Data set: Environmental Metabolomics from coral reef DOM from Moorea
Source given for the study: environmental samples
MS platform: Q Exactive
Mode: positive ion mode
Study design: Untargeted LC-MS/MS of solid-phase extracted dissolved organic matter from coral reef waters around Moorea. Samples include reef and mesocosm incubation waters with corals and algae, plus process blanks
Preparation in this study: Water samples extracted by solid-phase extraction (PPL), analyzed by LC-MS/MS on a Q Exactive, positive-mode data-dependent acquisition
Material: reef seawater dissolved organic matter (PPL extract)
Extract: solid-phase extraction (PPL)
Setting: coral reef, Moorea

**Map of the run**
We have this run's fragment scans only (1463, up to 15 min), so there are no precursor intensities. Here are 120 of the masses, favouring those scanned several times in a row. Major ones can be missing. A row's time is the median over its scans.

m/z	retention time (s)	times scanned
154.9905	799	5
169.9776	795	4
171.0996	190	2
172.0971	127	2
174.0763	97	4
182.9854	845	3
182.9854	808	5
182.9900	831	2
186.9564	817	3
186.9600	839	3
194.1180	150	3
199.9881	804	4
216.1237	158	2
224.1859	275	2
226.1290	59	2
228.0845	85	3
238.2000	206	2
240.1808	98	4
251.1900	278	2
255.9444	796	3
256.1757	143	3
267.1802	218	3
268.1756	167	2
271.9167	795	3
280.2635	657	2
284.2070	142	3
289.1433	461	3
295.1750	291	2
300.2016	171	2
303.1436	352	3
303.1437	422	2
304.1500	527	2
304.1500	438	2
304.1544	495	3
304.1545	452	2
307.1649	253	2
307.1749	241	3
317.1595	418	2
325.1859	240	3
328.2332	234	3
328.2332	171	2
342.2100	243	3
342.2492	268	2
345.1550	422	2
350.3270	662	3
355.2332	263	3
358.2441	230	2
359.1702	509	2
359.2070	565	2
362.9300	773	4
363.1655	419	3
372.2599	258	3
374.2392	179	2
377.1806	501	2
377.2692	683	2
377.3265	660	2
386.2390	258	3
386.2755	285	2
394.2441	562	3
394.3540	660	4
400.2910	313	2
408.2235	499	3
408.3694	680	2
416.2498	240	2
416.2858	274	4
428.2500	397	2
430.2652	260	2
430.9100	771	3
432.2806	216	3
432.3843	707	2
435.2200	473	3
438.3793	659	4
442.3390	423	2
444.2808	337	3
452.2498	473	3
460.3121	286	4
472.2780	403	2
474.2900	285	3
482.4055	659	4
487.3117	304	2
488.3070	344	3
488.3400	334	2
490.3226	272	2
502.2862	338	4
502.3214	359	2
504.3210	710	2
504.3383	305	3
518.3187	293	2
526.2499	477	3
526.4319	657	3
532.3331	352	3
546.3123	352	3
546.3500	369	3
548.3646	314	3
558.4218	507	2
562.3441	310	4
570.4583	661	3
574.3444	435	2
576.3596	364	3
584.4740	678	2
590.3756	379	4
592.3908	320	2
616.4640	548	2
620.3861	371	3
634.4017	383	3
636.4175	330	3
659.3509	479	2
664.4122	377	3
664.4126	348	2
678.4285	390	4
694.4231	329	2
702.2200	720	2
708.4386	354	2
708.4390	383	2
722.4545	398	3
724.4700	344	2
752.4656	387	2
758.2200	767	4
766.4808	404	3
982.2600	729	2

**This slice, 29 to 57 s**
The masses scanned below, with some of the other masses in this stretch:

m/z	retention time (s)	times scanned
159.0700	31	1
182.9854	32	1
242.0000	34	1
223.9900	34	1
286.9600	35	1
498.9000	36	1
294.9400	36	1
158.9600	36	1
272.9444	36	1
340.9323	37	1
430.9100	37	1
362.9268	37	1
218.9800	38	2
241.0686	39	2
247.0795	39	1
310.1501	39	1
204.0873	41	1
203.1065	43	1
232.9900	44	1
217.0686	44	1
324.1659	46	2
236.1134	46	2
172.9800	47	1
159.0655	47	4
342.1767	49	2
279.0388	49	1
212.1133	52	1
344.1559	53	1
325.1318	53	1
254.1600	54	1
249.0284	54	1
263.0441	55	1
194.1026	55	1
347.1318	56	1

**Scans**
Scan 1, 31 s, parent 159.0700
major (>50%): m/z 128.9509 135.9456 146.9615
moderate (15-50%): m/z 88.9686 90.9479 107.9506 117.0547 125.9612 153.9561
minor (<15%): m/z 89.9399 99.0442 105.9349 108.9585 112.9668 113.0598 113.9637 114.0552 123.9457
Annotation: Reads as inorganic or metal-containing ion. This scan alone may not settle the call. Confidence 0.78.

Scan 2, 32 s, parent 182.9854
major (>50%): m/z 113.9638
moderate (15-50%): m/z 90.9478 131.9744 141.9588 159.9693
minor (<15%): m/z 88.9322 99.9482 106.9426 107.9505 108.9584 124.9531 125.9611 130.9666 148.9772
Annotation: Reads as inorganic or metal-containing ion. Confidence 0.80.

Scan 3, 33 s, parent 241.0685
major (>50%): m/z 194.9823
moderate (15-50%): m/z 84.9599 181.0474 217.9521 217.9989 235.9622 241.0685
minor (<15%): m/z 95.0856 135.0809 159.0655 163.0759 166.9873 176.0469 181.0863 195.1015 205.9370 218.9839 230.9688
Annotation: Ion formula C9H14NaO6+; adduct and structure open. This scan alone may not settle the call. Some main peaks are unassigned, so the spectrum may be mixed.

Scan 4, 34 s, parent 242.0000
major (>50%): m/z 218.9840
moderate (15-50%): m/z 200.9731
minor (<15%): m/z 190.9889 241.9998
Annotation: Reads as inorganic or metal-containing ion. Confidence 0.80.

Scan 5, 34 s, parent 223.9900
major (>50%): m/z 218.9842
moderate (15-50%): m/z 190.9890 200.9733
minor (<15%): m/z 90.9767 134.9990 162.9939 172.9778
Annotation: Reads as metal adduct ion. Confidence 0.58.

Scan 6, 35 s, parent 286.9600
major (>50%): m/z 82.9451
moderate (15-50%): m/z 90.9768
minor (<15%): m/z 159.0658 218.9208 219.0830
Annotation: Reads as inorganic or metal-containing ion. Confidence 0.80.

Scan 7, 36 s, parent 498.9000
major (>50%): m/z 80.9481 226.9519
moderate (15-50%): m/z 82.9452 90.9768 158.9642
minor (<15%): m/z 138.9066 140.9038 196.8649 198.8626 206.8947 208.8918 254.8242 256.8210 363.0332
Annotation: Reads as salt cluster ion. Confidence 0.80.

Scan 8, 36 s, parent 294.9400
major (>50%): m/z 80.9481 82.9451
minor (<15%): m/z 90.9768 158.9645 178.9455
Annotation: Reads as salt cluster ion. Confidence 0.80.

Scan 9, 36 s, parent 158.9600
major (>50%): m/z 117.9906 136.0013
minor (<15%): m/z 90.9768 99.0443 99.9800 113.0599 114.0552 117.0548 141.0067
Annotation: Reads as inorganic or metal-containing ion. This scan alone may not settle the call. Confidence 0.78.

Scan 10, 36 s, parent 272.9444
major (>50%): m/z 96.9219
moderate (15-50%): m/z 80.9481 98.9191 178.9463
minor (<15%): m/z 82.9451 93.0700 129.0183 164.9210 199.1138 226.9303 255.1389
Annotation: Reads as inorganic or metal-containing ion. Confidence 0.80.

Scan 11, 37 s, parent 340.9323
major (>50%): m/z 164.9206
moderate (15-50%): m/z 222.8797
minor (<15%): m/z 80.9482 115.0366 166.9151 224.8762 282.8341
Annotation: Reads as inorganic or metal-containing ion. Confidence 0.80.

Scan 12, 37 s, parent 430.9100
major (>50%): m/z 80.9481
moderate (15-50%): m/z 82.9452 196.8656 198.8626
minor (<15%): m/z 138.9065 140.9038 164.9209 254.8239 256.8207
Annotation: Reads as salt cluster ion. Confidence 0.80.

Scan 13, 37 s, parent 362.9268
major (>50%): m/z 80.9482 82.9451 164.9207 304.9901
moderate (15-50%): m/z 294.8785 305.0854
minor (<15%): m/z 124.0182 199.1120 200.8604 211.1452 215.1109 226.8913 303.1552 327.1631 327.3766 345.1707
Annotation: Reads as salt cluster ion. Confidence 0.80.

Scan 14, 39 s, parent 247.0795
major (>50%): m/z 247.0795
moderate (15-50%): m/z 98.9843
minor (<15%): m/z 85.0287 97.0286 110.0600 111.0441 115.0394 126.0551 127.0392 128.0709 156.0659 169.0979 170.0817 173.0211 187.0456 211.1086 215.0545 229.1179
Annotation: Best ion formula, uncertain: C8H16NaO7+. Confidence 0.64.
Fragment ions:
85.0287 C4H5O2+
97.0286 C5H5O2+
111.0441 C6H7O2+
115.0394 C5H7O3+
127.0392 C6H7O3+
247.0795 C8H16NaO7+ (precursor)

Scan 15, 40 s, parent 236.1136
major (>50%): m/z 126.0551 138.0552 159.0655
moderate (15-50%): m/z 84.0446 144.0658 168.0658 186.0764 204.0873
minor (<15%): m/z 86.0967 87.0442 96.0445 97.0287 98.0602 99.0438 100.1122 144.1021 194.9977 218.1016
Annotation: Likely Methyl 2-acetamido-2-deoxy-glucopyranoside, COC1OC(CO)C(O)C(O)C1NC(C)=O or a close isomer (C9H17NO6, [M+H]+). Confidence 0.74. Likely class: Organooxygen compounds.
Fragment ions:
84.0446 C4H6NO+
86.0967 C5H12N+
87.0442 C4H7O2+
96.0445 C5H6NO+
97.0287 C5H5O2+
98.0602 C5H8NO+
100.1122 C6H14N+
126.0551 C6H8NO2+
138.0552 C7H8NO2+
144.0658 C6H10NO3+ loss of C3H8O3
144.1021 C7H14NO2+ loss of C2H4O4
159.0655 C7H11O4+ loss of C2H7NO2
168.0658 C8H10NO3+
186.0764 C8H12NO4+
204.0873 C8H14NO5+ loss of CH4O

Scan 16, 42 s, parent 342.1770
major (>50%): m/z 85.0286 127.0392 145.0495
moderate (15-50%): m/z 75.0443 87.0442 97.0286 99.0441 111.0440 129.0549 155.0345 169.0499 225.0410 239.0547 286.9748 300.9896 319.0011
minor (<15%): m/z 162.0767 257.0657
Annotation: Best ion formula, uncertain: C13H28NO9+. This ion alone may not settle the call. Confidence 0.64.
Fragment ions:
75.0443 C3H7O2+
85.0286 C4H5O2+
87.0442 C4H7O2+
97.0286 C5H5O2+
99.0441 C5H7O2+
111.0440 C6H7O2+
127.0392 C6H7O3+
129.0549 C6H9O3+
145.0495 C6H9O4+
155.0345 C7H7O4+
162.0767 C6H12NO4+
169.0499 C8H9O4+

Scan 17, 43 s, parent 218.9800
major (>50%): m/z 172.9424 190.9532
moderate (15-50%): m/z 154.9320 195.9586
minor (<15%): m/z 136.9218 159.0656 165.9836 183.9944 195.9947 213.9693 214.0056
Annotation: Reads as inorganic or metal-containing ion. Confidence 0.80.

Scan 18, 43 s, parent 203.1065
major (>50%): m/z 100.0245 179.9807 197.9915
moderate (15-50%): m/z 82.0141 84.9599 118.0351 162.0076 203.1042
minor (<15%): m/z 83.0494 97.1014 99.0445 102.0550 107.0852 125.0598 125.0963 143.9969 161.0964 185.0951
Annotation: Ion formula C13H15O2+; adduct and structure open. May be an in-source fragment. Some main peaks are unassigned, so the spectrum may be mixed.

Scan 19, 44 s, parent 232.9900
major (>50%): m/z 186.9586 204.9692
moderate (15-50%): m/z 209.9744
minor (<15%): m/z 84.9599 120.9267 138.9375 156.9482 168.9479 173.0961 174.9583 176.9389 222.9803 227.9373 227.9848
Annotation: Reads as inorganic or metal-containing ion. Confidence 0.80.

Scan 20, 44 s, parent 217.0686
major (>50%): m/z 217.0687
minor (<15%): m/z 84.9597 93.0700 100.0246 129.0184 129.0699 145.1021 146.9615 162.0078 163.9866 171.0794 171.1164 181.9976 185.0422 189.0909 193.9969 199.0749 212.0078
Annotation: Best ion formula, uncertain: C7H14NaO6+. This scan alone may not settle the call.

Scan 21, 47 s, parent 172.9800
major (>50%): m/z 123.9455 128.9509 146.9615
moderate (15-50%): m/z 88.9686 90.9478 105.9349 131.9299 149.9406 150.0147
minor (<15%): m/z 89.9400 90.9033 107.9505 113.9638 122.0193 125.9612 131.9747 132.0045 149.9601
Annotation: Reads as inorganic or metal-containing ion. Confidence 0.80.

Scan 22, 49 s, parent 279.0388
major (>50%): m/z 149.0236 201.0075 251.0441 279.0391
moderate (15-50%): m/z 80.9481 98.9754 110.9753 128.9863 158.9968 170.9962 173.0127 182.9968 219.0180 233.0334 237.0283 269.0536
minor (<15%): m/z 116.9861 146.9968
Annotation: Probably not a sample metabolite as such: calcium adduct ion, CaC8H15O8+. Confidence 0.87.

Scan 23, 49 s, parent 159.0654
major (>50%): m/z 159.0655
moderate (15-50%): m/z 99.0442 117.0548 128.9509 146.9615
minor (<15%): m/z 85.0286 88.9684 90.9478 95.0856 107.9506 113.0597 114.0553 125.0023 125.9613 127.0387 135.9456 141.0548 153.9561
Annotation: Likely formula C7H10O4 ([M+H]+, ion C7H11O4+).

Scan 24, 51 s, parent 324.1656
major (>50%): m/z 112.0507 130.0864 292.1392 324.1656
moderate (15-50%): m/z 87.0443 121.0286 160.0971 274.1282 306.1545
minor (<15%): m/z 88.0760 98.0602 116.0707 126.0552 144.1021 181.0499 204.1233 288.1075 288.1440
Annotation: Likely formula C13H25NO8 ([M+H]+, ion C13H26NO8+). This scan alone may not settle the call. Confidence 0.88.
Fragment ions:
87.0443 C4H7O2+
88.0760 C4H10NO+
98.0602 C5H8NO+
116.0707 C5H10NO2+
121.0286 C7H5O2+
126.0552 C6H8NO2+
130.0864 C6H12NO2+
144.1021 C7H14NO2+
160.0971 C7H14NO3+
204.1233 C9H18NO4+
274.1282 C12H20NO6+
288.1440 C13H22NO6+ loss of 2 H2O
292.1392 C12H22NO7+ loss of CH4O
306.1545 C13H24NO7+ loss of H2O
324.1656 C13H26NO8+ (precursor)

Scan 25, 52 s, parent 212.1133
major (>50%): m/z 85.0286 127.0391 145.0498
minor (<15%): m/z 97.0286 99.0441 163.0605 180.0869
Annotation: Tentatively Methyl beta-galactoside, COC1OC(CO)C(O)C(O)C1O or a related isomer (C7H14O6, [M+NH4]+). Confidence 0.51.
Fragment ions:
85.0286 C4H5O2+
97.0286 C5H5O2+
99.0441 C5H7O2+
127.0391 C6H7O3+
145.0498 C6H9O4+
163.0605 C6H11O5+
180.0869 C6H14NO5+ loss of CH4O

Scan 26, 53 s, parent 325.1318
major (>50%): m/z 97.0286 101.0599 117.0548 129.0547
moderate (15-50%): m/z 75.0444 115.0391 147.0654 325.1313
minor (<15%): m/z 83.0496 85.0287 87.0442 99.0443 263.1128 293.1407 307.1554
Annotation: By mass alone: 147.0654 C6H11O4+, 129.0547 C6H9O3+, 117.0548 C5H9O3+, 115.0391 C5H7O3+, 101.0599 C5H9O2+, 99.0443 C5H7O2+, 97.0286 C5H5O2+, 87.0442 C4H7O2+, 85.0287 C4H5O2+, 83.0496 C5H7O+, 75.0444 C3H7O2+. Tentative formulas, best first: C13H25O7S+, score 0.39.

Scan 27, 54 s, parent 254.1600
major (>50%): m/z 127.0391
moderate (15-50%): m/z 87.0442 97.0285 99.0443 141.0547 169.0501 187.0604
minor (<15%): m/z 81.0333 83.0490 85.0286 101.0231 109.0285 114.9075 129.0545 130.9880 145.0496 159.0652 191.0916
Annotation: No annotation.

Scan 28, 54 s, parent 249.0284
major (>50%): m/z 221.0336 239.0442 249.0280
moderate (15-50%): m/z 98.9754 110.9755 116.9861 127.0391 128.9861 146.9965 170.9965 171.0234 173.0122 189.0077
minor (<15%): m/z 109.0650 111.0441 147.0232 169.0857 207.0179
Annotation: Probably not a sample metabolite as such: calcium adduct ion, CaC7H13O7+. Confidence 0.84.

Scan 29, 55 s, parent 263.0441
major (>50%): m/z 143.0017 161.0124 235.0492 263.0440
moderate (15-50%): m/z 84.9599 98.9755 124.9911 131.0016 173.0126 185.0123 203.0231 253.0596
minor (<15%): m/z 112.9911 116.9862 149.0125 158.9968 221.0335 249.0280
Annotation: Reads as metal adduct ion. Confidence 0.86.

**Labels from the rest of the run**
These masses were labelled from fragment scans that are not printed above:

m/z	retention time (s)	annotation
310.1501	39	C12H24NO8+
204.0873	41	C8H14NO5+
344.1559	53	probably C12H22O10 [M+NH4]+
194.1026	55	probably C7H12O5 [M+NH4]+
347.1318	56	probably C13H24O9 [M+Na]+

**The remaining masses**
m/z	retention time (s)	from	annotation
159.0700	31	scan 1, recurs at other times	probably an inorganic or metal-containing ion (perhaps background, or a peak's tail)
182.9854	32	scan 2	probably an inorganic or metal-containing ion
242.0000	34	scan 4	probably an inorganic or metal-containing ion
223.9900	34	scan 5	probably a metal adduct ion
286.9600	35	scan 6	probably an inorganic or metal-containing ion
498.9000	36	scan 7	probably a salt cluster ion
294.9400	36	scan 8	probably a salt cluster ion
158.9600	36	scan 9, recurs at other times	probably an inorganic or metal-containing ion (perhaps background, or a peak's tail)
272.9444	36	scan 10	probably an inorganic or metal-containing ion
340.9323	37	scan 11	probably an inorganic or metal-containing ion
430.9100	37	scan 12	probably a salt cluster ion
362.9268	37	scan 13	probably a salt cluster ion
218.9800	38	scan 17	probably an inorganic or metal-containing ion
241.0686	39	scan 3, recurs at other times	probably C9H14NaO6+ (the spectrum may be mixed) (perhaps background, or a peak's tail)
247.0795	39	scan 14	tentatively C8H16NaO7+
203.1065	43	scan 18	probably C13H15O2+ (the spectrum may be mixed)
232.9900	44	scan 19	probably an inorganic or metal-containing ion
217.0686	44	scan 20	tentatively C7H14NaO6+
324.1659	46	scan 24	probably C13H25NO8 [M+H]+
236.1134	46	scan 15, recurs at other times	likely Methyl 2-acetamido-2-deoxy-glucopyranoside or an isomer, C9H17NO6 [M+H]+ (perhaps background, or a peak's tail)
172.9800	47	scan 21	probably an inorganic or metal-containing ion
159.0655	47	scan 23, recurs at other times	probably C7H10O4 [M+H]+ (perhaps background, or a peak's tail)
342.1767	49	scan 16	tentatively C13H28NO9+
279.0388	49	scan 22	probably a calcium adduct ion
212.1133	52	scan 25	tentatively Methyl beta-galactoside or an isomer, C7H14O6 [M+NH4]+
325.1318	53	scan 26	not assigned
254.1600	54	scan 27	not assigned
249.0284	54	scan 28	probably a calcium adduct ion
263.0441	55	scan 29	probably a metal adduct ion